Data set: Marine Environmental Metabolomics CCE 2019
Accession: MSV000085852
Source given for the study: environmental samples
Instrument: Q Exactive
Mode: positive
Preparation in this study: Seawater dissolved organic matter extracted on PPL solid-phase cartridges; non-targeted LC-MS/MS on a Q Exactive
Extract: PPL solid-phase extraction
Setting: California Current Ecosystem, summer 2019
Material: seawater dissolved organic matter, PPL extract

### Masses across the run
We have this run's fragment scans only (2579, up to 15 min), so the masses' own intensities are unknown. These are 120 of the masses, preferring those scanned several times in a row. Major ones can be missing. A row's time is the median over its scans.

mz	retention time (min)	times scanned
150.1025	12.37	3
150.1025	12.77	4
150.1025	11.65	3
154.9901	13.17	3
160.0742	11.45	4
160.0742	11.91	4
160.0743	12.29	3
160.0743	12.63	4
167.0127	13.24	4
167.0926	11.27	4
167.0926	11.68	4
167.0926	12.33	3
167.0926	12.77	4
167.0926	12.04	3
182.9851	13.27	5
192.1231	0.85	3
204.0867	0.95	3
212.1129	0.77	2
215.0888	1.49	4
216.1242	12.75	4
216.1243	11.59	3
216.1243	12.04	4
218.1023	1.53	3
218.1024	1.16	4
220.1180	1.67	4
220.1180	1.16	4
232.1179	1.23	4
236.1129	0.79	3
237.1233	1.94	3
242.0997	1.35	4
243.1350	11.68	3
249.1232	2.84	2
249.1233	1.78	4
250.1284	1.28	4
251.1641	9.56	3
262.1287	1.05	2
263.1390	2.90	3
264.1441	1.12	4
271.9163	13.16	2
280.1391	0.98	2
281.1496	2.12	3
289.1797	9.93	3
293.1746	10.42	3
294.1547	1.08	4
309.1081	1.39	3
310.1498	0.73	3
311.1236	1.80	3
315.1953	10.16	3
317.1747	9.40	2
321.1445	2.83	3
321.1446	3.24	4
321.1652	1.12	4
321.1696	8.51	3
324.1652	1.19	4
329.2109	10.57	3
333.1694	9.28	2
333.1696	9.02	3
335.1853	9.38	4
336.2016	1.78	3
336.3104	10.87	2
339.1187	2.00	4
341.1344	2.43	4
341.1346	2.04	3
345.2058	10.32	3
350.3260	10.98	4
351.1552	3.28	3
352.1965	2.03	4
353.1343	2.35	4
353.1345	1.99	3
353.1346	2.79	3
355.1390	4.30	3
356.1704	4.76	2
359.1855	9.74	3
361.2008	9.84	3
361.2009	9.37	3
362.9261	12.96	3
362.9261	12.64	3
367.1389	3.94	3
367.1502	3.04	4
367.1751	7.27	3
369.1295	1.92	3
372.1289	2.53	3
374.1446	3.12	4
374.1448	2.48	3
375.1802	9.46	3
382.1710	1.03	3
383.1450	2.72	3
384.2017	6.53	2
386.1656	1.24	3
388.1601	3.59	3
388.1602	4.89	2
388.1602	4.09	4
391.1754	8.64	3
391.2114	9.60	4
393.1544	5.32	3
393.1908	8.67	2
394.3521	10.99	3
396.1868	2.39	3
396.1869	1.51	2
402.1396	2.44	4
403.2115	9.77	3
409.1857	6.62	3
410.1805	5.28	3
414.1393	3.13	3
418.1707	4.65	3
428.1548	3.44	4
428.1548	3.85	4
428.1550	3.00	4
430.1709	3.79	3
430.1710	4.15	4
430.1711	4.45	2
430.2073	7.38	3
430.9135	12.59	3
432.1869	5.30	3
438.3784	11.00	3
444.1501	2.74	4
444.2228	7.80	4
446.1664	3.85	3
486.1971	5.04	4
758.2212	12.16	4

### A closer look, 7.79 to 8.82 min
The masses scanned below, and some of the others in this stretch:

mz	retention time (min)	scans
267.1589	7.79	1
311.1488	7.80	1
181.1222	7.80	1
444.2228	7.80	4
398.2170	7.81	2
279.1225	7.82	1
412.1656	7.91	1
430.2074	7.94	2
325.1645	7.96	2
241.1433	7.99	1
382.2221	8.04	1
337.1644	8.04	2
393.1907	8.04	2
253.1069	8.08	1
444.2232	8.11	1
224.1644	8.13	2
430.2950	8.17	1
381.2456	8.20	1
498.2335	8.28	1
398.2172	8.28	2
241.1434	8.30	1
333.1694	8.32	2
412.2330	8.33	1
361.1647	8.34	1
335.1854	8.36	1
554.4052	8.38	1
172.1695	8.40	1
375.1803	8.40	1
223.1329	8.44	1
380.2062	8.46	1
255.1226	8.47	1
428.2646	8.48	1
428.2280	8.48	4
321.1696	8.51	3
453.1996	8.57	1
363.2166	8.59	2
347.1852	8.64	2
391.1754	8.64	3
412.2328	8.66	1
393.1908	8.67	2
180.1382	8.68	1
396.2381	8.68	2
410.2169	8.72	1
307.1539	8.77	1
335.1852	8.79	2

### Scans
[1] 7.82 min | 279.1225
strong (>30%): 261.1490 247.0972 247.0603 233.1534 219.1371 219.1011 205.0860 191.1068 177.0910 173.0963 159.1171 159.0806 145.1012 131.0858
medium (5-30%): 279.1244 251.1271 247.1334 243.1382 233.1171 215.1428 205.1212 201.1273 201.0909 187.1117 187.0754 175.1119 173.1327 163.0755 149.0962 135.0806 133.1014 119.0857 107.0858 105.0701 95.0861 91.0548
Ion formula C15H19O5+; adduct and structure open.
Peaks:
- m/z 279.1244 C15H19O5+ precursor
- m/z 247.0972 C14H15O4+ (loss of CH4O)
- m/z 233.1171 C14H17O3+ (loss of CH2O2)
- m/z 205.0860 C12H13O3+ (loss of C3H6O2)
- m/z 201.1273 C14H17O+ (loss of CH2O4)
- m/z 201.0909 C13H13O2+ (loss of C2H6O3)
- m/z 191.1068 C12H15O2+ (loss of C3H4O3)
- m/z 187.1117 C13H15O+ (loss of C2H4O4)
- m/z 187.0754 C12H11O2+ (loss of C3H8O3)
- m/z 177.0910 C11H13O2+
- m/z 175.1119 C12H15O+
- m/z 173.1327 C13H17+
- m/z 163.0755 C10H11O2+
- m/z 159.1171 C12H15+
- m/z 159.0806 C11H11O+
- m/z 149.0962 C10H13O+
- m/z 135.0806 C9H11O+
- m/z 133.1014 C10H13+
- m/z 131.0858 C10H11+
- m/z 119.0857 C9H11+
- m/z 107.0858 C8H11+
- m/z 105.0701 C8H9+
- m/z 95.0861 C7H11+
- m/z 91.0548 C7H7+

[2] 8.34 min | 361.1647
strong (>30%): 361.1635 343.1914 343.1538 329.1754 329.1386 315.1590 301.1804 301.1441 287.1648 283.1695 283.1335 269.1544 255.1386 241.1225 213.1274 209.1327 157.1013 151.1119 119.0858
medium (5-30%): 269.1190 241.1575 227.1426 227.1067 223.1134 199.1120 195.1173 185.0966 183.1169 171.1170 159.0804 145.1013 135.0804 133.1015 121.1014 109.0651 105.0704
Ion formula C20H25O6+; adduct and structure open.
Peaks:
- m/z 361.1635 C20H25O6+ precursor
- m/z 343.1538 C20H23O5+ (loss of H2O)
- m/z 329.1386 C19H21O5+ (loss of CH4O)
- m/z 315.1590 C19H23O4+ (loss of CH2O2)
- m/z 301.1441 C18H21O4+ (loss of C2H4O2)
- m/z 287.1648 C18H23O3+ (loss of C2H2O3)
- m/z 283.1695 C19H23O2+ (loss of CH2O4)
- m/z 283.1335 C18H19O3+ (loss of C2H6O3)
- m/z 269.1544 C18H21O2+ (loss of C2H4O4)
- m/z 269.1190 C17H17O3+ (loss of C3H8O3)
- m/z 255.1386 C17H19O2+
- m/z 241.1225 C16H17O2+
- m/z 227.1067 C15H15O2+
- m/z 213.1274 C15H17O+
- m/z 209.1327 C16H17+
- m/z 199.1120 C14H15O+
- m/z 195.1173 C15H15+
- m/z 185.0966 C13H13O+
- m/z 183.1169 C14H15+
- m/z 171.1170 C13H15+
- m/z 159.0804 C11H11O+
- m/z 151.1119 C10H15O+
- m/z 135.0804 C9H11O+
- m/z 133.1015 C10H13+
- m/z 121.1014 C9H13+
- m/z 119.0858 C9H11+
- m/z 109.0651 C7H9O+
- m/z 105.0704 C8H9+

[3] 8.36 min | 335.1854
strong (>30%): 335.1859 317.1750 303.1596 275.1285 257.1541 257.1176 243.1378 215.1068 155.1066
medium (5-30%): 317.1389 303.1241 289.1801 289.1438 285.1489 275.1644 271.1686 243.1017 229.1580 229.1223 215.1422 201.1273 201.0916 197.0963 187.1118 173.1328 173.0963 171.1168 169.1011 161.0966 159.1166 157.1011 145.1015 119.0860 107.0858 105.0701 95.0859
Ion formula C19H27O5+; adduct and structure open.
Peaks:
- m/z 335.1859 C19H27O5+ precursor
- m/z 317.1750 C19H25O4+ (loss of H2O)
- m/z 303.1596 C18H23O4+ (loss of CH4O)
- m/z 289.1801 C18H25O3+ (loss of CH2O2)
- m/z 289.1438 C17H21O4+ (loss of C2H6O)
- m/z 285.1489 C18H21O3+
- m/z 275.1644 C17H23O3+ (loss of C2H4O2)
- m/z 275.1285 C16H19O4+ (loss of C3H8O)
- m/z 257.1541 C17H21O2+ (loss of C2H6O3)
- m/z 257.1176 C16H17O3+
- m/z 243.1378 C16H19O2+ (loss of C3H8O3)
- m/z 229.1223 C15H17O2+
- m/z 215.1068 C14H15O2+
- m/z 201.1273 C14H17O+
- m/z 201.0916 C13H13O2+
- m/z 187.1118 C13H15O+
- m/z 173.1328 C13H17+
- m/z 171.1168 C13H15+
- m/z 169.1011 C13H13+
- m/z 161.0966 C11H13O+
- m/z 159.1166 C12H15+
- m/z 155.1066 C9H15O2+
- m/z 119.0860 C9H11+
- m/z 107.0858 C8H11+
- m/z 105.0701 C8H9+
- m/z 95.0859 C7H11+

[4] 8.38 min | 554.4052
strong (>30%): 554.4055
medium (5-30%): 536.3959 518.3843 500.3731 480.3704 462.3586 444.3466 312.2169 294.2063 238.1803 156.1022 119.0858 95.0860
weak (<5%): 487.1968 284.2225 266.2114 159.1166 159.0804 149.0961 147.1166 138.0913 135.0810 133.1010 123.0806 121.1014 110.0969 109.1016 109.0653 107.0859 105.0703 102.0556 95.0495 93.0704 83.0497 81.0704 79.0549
Likely formula C31H55NO7 ([M+H]+, ion C31H56NO7+).
Peaks:
- m/z 554.4055 C31H56NO7+ precursor
- m/z 536.3959 C31H54NO6+ (loss of H2O)
- m/z 518.3843 C31H52NO5+ (loss of 2 H2O)
- m/z 500.3731 C31H50NO4+ (loss of 3 H2O)
- m/z 480.3704 C28H50NO5+ (loss of C3H6O2)
- m/z 462.3586 C28H48NO4+ (loss of C3H8O3)
- m/z 312.2169 C17H30NO4+
- m/z 294.2063 C17H28NO3+
- m/z 284.2225 C16H30NO3+
- m/z 266.2114 C16H28NO2+
- m/z 238.1803 C14H24NO2+
- m/z 159.1166 C12H15+
- m/z 159.0804 C11H11O+
- m/z 156.1022 C8H14NO2+
- m/z 149.0961 C10H13O+
- m/z 147.1166 C11H15+
- m/z 138.0913 C8H12NO+
- m/z 135.0810 C9H11O+
- m/z 133.1010 C10H13+
- m/z 123.0806 C8H11O+
- m/z 121.1014 C9H13+
- m/z 119.0858 C9H11+
- m/z 110.0969 C7H12N+
- m/z 109.1016 C8H13+
- m/z 109.0653 C7H9O+
- m/z 107.0859 C8H11+
- m/z 105.0703 C8H9+
- m/z 102.0556 C4H8NO2+
- m/z 95.0860 C7H11+
- m/z 95.0495 C6H7O+
- m/z 93.0704 C7H9+
- m/z 83.0497 C5H7O+
- m/z 81.0704 C6H9+
- m/z 79.0549 C6H7+

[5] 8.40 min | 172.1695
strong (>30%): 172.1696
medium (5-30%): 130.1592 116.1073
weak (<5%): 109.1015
Likely formula C10H21NO ([M+H]+, ion C10H22NO+). Likely class: Carboxylic acids and derivatives.
Peaks:
- m/z 172.1696 C10H22NO+ precursor
- m/z 130.1592 C8H20N+ (loss of C2H2O)
- m/z 116.1073 C6H14NO+ (loss of C4H8)
- m/z 109.1015 C8H13+
Candidates for C10H21NO [M+H]+, with the chance of each:
- N,N-Dibutylacetamide, CCCCN(CCCC)C(C)=O, p=0.17
- something else, p=0.83

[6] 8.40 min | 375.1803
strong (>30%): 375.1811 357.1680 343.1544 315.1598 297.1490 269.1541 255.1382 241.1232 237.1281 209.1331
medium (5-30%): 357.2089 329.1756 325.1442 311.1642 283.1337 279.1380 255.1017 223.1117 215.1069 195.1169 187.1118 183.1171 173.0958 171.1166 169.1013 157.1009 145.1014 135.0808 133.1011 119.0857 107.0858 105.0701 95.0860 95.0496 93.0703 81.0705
Ion formula C21H27O6+; adduct and structure open.
Peaks:
- m/z 375.1811 C21H27O6+ precursor
- m/z 343.1544 C20H23O5+ (loss of CH4O)
- m/z 329.1756 C20H25O4+ (loss of CH2O2)
- m/z 325.1442 C20H21O4+
- m/z 315.1598 C19H23O4+ (loss of C2H4O2)
- m/z 311.1642 C20H23O3+ (loss of CH2O2 + H2O)
- m/z 297.1490 C19H21O3+ (loss of C2H6O3)
- m/z 283.1337 C18H19O3+ (loss of C3H8O3)
- m/z 279.1380 C19H19O2+
- m/z 269.1541 C18H21O2+
- m/z 255.1382 C17H19O2+
- m/z 255.1017 C16H15O3+
- m/z 241.1232 C16H17O2+
- m/z 237.1281 C17H17O+
- m/z 223.1117 C16H15O+
- m/z 215.1069 C14H15O2+
- m/z 209.1331 C16H17+
- m/z 195.1169 C15H15+
- m/z 187.1118 C13H15O+
- m/z 183.1171 C14H15+
- m/z 171.1166 C13H15+
- m/z 169.1013 C13H13+
- m/z 135.0808 C9H11O+
- m/z 133.1011 C10H13+
- m/z 119.0857 C9H11+
- m/z 107.0858 C8H11+
- m/z 105.0701 C8H9+
- m/z 95.0860 C7H11+
- m/z 95.0496 C6H7O+
- m/z 93.0703 C7H9+
- m/z 81.0705 C6H9+

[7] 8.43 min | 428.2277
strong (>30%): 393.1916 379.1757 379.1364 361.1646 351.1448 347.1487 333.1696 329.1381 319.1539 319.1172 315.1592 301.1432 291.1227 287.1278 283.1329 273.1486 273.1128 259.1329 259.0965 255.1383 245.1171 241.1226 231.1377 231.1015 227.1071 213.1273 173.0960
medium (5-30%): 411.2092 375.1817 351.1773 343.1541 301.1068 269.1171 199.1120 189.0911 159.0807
Likely formula C21H30O8 ([M+NH4]+, ion C21H34NO8+).
Peaks:
- m/z 393.1916 C21H29O7+ (loss of H2O + NH3)
- m/z 379.1757 C20H27O7+
- m/z 375.1817 C21H27O6+ (loss of 2 H2O + NH3)
- m/z 361.1646 C20H25O6+
- m/z 351.1448 C18H23O7+
- m/z 347.1487 C19H23O6+
- m/z 343.1541 C20H23O5+
- m/z 333.1696 C19H25O5+
- m/z 329.1381 C19H21O5+
- m/z 319.1539 C18H23O5+
- m/z 315.1592 C19H23O4+
- m/z 301.1432 C18H21O4+
- m/z 283.1329 C18H19O3+
- m/z 231.1377 C15H19O2+
- m/z 231.1015 C14H15O3+
- m/z 227.1071 C15H15O2+
- m/z 213.1273 C15H17O+
- m/z 199.1120 C14H15O+
- m/z 189.0911 C12H13O2+
- m/z 159.0807 C11H11O+

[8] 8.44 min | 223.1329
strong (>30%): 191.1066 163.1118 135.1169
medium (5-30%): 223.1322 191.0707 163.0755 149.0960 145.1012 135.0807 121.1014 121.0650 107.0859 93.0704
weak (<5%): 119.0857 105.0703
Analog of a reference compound (CCC1CC2C(=O)CCC2C(C(=O)N=C(C(=O)O)C(C)CC)C1); mass difference -99.0684, -C5H9NO. So [M+H]+ of C13H18O3. Treat the relationship as a lead only.
Peaks:
- m/z 223.1322 C13H19O3+ precursor
- m/z 191.1066 C12H15O2+ (loss of CH4O)
- m/z 163.1118 C11H15O+ (loss of C2H4O2)
- m/z 135.1169 C10H15+ (loss of C3H4O3)
- m/z 135.0807 C9H11O+ (loss of C4H8O2)
- m/z 121.1014 C9H13+
- m/z 121.0650 C8H9O+
- m/z 119.0857 C9H11+
- m/z 107.0859 C8H11+
- m/z 105.0703 C8H9+
- m/z 93.0704 C7H9+

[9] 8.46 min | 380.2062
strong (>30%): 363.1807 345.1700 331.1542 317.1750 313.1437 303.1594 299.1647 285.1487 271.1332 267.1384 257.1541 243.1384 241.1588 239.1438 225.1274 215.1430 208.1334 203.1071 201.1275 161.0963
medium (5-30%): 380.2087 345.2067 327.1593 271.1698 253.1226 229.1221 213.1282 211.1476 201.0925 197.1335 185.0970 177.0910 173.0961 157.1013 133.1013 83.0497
Ion formula C20H30NO6+; adduct and structure open.
Peaks:
- m/z 380.2087 C20H30NO6+ precursor
- m/z 363.1807 C20H27O6+ (loss of NH3)
- m/z 345.1700 C20H25O5+ (loss of H2O + NH3)
- m/z 331.1542 C19H23O5+
- m/z 327.1593 C20H23O4+ (loss of 2 H2O + NH3)
- m/z 317.1750 C19H25O4+ (loss of CH5NO2)
- m/z 313.1437 C19H21O4+
- m/z 303.1594 C18H23O4+ (loss of C2H7NO2)
- m/z 299.1647 C19H23O3+
- m/z 285.1487 C18H21O3+
- m/z 271.1698 C18H23O2+
- m/z 271.1332 C17H19O3+
- m/z 267.1384 C18H19O2+
- m/z 257.1541 C17H21O2+
- m/z 253.1226 C17H17O2+
- m/z 243.1384 C16H19O2+
- m/z 241.1588 C17H21O+
- m/z 239.1438 C17H19O+
- m/z 229.1221 C15H17O2+
- m/z 215.1430 C15H19O+
- m/z 213.1282 C15H17O+
- m/z 208.1334 C12H18NO2+
- m/z 203.1071 C13H15O2+
- m/z 201.1275 C14H17O+
- m/z 201.0925 C13H13O2+
- m/z 197.1335 C15H17+
- m/z 185.0970 C13H13O+
- m/z 177.0910 C11H13O2+
- m/z 161.0963 C11H13O+
- m/z 133.1013 C10H13+
- m/z 83.0497 C5H7O+

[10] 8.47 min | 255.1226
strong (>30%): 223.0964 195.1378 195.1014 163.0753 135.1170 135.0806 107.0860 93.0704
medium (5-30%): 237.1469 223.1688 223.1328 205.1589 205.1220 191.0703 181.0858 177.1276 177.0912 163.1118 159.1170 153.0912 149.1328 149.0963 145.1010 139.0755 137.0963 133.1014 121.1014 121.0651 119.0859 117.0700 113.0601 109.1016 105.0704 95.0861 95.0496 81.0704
Likely formula C13H18O5 ([M+H]+, ion C13H19O5+).
Peaks:
- m/z 223.0964 C12H15O4+ (loss of CH4O)
- m/z 195.1014 C11H15O3+ (loss of C2H4O2)
- m/z 191.0703 C11H11O3+
- m/z 181.0858 C10H13O3+ (loss of C3H6O2)
- m/z 177.1276 C12H17O+ (loss of CH2O4)
- m/z 177.0912 C11H13O2+ (loss of C2H6O3)
- m/z 163.1118 C11H15O+ (loss of C2H4O4)
- m/z 163.0753 C10H11O2+ (loss of C3H8O3)
- m/z 159.1170 C12H15+ (loss of CH4O5)
- m/z 153.0912 C9H13O2+
- m/z 149.1328 C11H17+
- m/z 149.0963 C10H13O+
- m/z 139.0755 C8H11O2+
- m/z 137.0963 C9H13O+
- m/z 135.1170 C10H15+
- m/z 135.0806 C9H11O+
- m/z 133.1014 C10H13+
- m/z 121.1014 C9H13+
- m/z 121.0651 C8H9O+
- m/z 119.0859 C9H11+
- m/z 117.0700 C9H9+
- m/z 113.0601 C6H9O2+
- m/z 109.1016 C8H13+
- m/z 107.0860 C8H11+
- m/z 105.0704 C8H9+
- m/z 95.0861 C7H11+
- m/z 95.0496 C6H7O+
- m/z 93.0704 C7H9+
- m/z 81.0704 C6H9+

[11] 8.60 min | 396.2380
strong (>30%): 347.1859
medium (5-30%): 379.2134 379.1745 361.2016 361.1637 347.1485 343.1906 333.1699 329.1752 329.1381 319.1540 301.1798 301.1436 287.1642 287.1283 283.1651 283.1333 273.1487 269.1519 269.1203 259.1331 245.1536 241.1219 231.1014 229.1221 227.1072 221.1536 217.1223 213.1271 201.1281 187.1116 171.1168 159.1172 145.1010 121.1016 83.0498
Likely formula C21H30O6 ([M+NH4]+, ion C21H34NO6+).
Peaks:
- m/z 379.2134 C21H31O6+ (loss of NH3)
- m/z 361.2016 C21H29O5+ (loss of H2O + NH3)
- m/z 347.1859 C20H27O5+
- m/z 343.1906 C21H27O4+ (loss of 2 H2O + NH3)
- m/z 333.1699 C19H25O5+
- m/z 329.1752 C20H25O4+
- m/z 319.1540 C18H23O5+
- m/z 301.1798 C19H25O3+
- m/z 301.1436 C18H21O4+
- m/z 287.1642 C18H23O3+
- m/z 283.1333 C18H19O3+
- m/z 245.1536 C16H21O2+
- m/z 221.1536 C14H21O2+
- m/z 217.1223 C14H17O2+
- m/z 213.1271 C15H17O+
- m/z 201.1281 C14H17O+
- m/z 187.1116 C13H15O+
- m/z 171.1168 C13H15+
- m/z 159.1172 C12H15+
- m/z 121.1016 C9H13+
- m/z 83.0498 C5H7O+

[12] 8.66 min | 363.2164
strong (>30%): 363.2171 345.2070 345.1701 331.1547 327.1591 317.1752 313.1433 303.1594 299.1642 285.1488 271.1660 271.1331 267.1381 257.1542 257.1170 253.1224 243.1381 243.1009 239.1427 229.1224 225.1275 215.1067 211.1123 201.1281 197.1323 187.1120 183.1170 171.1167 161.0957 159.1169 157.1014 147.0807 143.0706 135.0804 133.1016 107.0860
Ion formula C21H31O5+; adduct and structure open.
Peaks:
- m/z 363.2171 C21H31O5+ precursor
- m/z 345.2070 C21H29O4+ (loss of H2O)
- m/z 317.1752 C19H25O4+ (loss of C2H6O)
- m/z 303.1594 C18H23O4+ (loss of C3H8O)
- m/z 299.1642 C19H23O3+
- m/z 285.1488 C18H21O3+
- m/z 267.1381 C18H19O2+
- m/z 257.1542 C17H21O2+
- m/z 243.1381 C16H19O2+
- m/z 229.1224 C15H17O2+
- m/z 215.1067 C14H15O2+
- m/z 201.1281 C14H17O+
- m/z 197.1323 C15H17+
- m/z 187.1120 C13H15O+
- m/z 183.1170 C14H15+
- m/z 171.1167 C13H15+
- m/z 161.0957 C11H13O+
- m/z 159.1169 C12H15+
- m/z 147.0807 C10H11O+
- m/z 143.0706 C7H11O3+
- m/z 135.0804 C9H11O+
- m/z 133.1016 C10H13+
- m/z 107.0860 C8H11+

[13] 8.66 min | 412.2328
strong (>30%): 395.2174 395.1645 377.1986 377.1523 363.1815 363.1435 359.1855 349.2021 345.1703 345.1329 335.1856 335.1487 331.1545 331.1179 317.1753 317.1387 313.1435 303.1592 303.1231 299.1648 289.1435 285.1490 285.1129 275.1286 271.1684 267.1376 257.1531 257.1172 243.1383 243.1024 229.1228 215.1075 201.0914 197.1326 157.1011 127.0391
Likely formula C21H30O7 ([M+NH4]+, ion C21H34NO7+).
Peaks:
- m/z 363.1815 C20H27O6+
- m/z 359.1855 C21H27O5+ (loss of 2 H2O + NH3)
- m/z 349.2021 C20H29O5+ (loss of CH5NO2)
- m/z 345.1703 C20H25O5+
- m/z 335.1856 C19H27O5+ (loss of C2H7NO2)
- m/z 335.1487 C18H23O6+
- m/z 331.1545 C19H23O5+
- m/z 317.1753 C19H25O4+
- m/z 317.1387 C18H21O5+
- m/z 313.1435 C19H21O4+
- m/z 303.1592 C18H23O4+
- m/z 299.1648 C19H23O3+
- m/z 285.1490 C18H21O3+
- m/z 267.1376 C18H19O2+
- m/z 215.1075 C14H15O2+
- m/z 201.0914 C13H13O2+
- m/z 197.1326 C15H17+
- m/z 127.0391 C6H7O3+

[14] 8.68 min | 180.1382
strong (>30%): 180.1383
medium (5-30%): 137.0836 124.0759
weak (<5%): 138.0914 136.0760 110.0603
Ion formula C11H18NO+; adduct and structure open.
Peaks:
- m/z 180.1383 C11H18NO+ precursor
- m/z 138.0914 C8H12NO+ (loss of C3H6)
- m/z 137.0836 C8H11NO+•
- m/z 136.0760 C8H10NO+ (loss of C3H8)
- m/z 124.0759 C7H10NO+ (loss of C4H8)
- m/z 110.0603 C6H8NO+ (loss of C5H10)

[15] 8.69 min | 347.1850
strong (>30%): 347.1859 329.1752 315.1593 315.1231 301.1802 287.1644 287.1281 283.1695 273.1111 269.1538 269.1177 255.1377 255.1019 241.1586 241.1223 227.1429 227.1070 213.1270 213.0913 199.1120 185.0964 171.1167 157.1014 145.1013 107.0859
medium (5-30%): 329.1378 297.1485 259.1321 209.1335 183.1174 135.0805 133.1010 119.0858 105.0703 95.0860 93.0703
Ion formula C20H27O5+; adduct and structure open.
Peaks:
- m/z 347.1859 C20H27O5+ precursor
- m/z 329.1752 C20H25O4+ (loss of H2O)
- m/z 315.1593 C19H23O4+ (loss of CH4O)
- m/z 301.1802 C19H25O3+ (loss of CH2O2)
- m/z 297.1485 C19H21O3+
- m/z 287.1644 C18H23O3+ (loss of C2H4O2)
- m/z 287.1281 C17H19O4+ (loss of C3H8O)
- m/z 283.1695 C19H23O2+ (loss of CH2O2 + H2O)
- m/z 269.1538 C18H21O2+ (loss of C2H6O3)
- m/z 269.1177 C17H17O3+
- m/z 255.1377 C17H19O2+ (loss of C3H8O3)
- m/z 241.1586 C17H21O+
- m/z 241.1223 C16H17O2+
- m/z 227.1429 C16H19O+
- m/z 227.1070 C15H15O2+
- m/z 213.1270 C15H17O+
- m/z 213.0913 C14H13O2+
- m/z 209.1335 C16H17+
- m/z 199.1120 C14H15O+
- m/z 185.0964 C13H13O+
- m/z 183.1174 C14H15+
- m/z 171.1167 C13H15+
- m/z 135.0805 C9H11O+
- m/z 133.1010 C10H13+
- m/z 119.0858 C9H11+
- m/z 107.0859 C8H11+
- m/z 105.0703 C8H9+
- m/z 95.0860 C7H11+
- m/z 93.0703 C7H9+

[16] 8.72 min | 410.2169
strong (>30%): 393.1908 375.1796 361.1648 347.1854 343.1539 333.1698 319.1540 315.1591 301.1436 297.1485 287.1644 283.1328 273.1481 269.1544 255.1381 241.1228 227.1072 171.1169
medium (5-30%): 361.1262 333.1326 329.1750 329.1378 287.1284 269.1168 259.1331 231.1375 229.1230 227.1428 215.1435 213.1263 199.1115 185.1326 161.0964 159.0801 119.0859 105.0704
Likely formula C21H28O7 ([M+NH4]+, ion C21H32NO7+).
Peaks:
- m/z 393.1908 C21H29O7+ (loss of NH3)
- m/z 361.1648 C20H25O6+
- m/z 347.1854 C20H27O5+ (loss of CH5NO2)
- m/z 343.1539 C20H23O5+
- m/z 333.1698 C19H25O5+ (loss of C2H7NO2)
- m/z 329.1750 C20H25O4+
- m/z 319.1540 C18H23O5+ (loss of C3H9NO2)
- m/z 315.1591 C19H23O4+
- m/z 301.1436 C18H21O4+
- m/z 297.1485 C19H21O3+
- m/z 287.1644 C18H23O3+
- m/z 283.1328 C18H19O3+
- m/z 269.1544 C18H21O2+
- m/z 259.1331 C16H19O3+
- m/z 229.1230 C15H17O2+
- m/z 227.1428 C16H19O+
- m/z 215.1435 C15H19O+
- m/z 199.1115 C14H15O+
- m/z 185.1326 C14H17+
- m/z 171.1169 C13H15+
- m/z 161.0964 C11H13O+
- m/z 159.0801 C11H11O+
- m/z 119.0859 C9H11+
- m/z 105.0704 C8H9+

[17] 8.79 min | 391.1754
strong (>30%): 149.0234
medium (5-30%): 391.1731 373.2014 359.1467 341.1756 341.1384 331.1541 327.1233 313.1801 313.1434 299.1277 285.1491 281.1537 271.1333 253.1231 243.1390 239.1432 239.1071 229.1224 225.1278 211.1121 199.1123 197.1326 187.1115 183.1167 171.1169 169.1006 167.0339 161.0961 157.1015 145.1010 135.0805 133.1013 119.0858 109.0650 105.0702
Likely formula C21H26O7 ([M+H]+, ion C21H27O7+).
Peaks:
- m/z 391.1731 C21H27O7+ precursor
- m/z 341.1384 C20H21O5+
- m/z 331.1541 C19H23O5+ (loss of C2H4O2)
- m/z 327.1233 C19H19O5+
- m/z 313.1801 C20H25O3+ (loss of CH2O4)
- m/z 313.1434 C19H21O4+ (loss of C2H6O3)
- m/z 299.1277 C18H19O4+ (loss of C3H8O3)
- m/z 285.1491 C18H21O3+
- m/z 281.1537 C19H21O2+
- m/z 271.1333 C17H19O3+
- m/z 253.1231 C17H17O2+
- m/z 243.1390 C16H19O2+
- m/z 239.1432 C17H19O+
- m/z 239.1071 C16H15O2+
- m/z 229.1224 C15H17O2+
- m/z 225.1278 C16H17O+
- m/z 211.1121 C15H15O+
- m/z 199.1123 C14H15O+
- m/z 197.1326 C15H17+
- m/z 187.1115 C13H15O+
- m/z 183.1167 C14H15+
- m/z 171.1169 C13H15+
- m/z 167.0339 C8H7O4+
- m/z 161.0961 C11H13O+
- m/z 149.0234 C8H5O3+
- m/z 135.0805 C9H11O+
- m/z 133.1013 C10H13+
- m/z 119.0858 C9H11+
- m/z 109.0650 C7H9O+
- m/z 105.0702 C8H9+

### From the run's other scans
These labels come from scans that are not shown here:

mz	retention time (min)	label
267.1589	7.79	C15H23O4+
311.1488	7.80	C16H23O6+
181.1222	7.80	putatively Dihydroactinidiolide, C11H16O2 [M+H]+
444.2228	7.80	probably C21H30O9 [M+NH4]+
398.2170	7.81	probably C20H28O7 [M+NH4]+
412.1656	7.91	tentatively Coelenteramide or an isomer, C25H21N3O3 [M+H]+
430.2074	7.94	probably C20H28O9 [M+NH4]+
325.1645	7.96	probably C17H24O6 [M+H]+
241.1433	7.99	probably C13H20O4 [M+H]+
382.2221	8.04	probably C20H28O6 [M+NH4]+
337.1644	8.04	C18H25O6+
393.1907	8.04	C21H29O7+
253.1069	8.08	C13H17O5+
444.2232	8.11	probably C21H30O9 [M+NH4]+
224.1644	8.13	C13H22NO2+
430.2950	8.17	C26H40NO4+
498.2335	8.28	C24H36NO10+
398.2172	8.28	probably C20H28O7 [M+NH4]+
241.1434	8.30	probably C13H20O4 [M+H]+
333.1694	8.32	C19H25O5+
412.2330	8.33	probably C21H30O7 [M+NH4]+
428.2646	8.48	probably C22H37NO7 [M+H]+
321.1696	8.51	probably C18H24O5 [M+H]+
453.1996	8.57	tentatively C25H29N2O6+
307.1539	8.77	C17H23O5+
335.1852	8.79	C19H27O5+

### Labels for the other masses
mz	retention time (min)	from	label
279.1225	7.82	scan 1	C15H19O5+
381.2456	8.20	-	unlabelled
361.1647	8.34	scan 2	C20H25O6+
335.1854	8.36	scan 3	C19H27O5+
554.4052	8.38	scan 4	probably C31H55NO7 [M+H]+
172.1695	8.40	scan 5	probably C10H21NO [M+H]+
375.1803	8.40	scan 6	C21H27O6+
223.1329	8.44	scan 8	probably C13H18O3 [M+H]+
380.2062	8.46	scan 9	C20H30NO6+
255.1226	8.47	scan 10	probably C13H18O5 [M+H]+
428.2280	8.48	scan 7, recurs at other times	probably C21H30O8 [M+NH4]+ (perhaps background, or a peak's tail)
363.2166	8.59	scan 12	C21H31O5+
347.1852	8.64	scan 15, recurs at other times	C20H27O5+ (perhaps background, or a peak's tail)
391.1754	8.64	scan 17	probably C21H26O7 [M+H]+
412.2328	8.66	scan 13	probably C21H30O7 [M+NH4]+
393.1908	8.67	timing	probably [M+H]+ of the molecule that gives 410.2169 (C21H28O7)
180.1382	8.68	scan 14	C11H18NO+
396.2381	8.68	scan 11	probably C21H30O6 [M+NH4]+
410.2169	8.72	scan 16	probably C21H28O7 [M+NH4]+

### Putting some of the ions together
- At 8.72 min, 2 masses probably come from one molecule, C21H28O7: 410.2169 [M+NH4]+ and 393.1908 [M+H]+.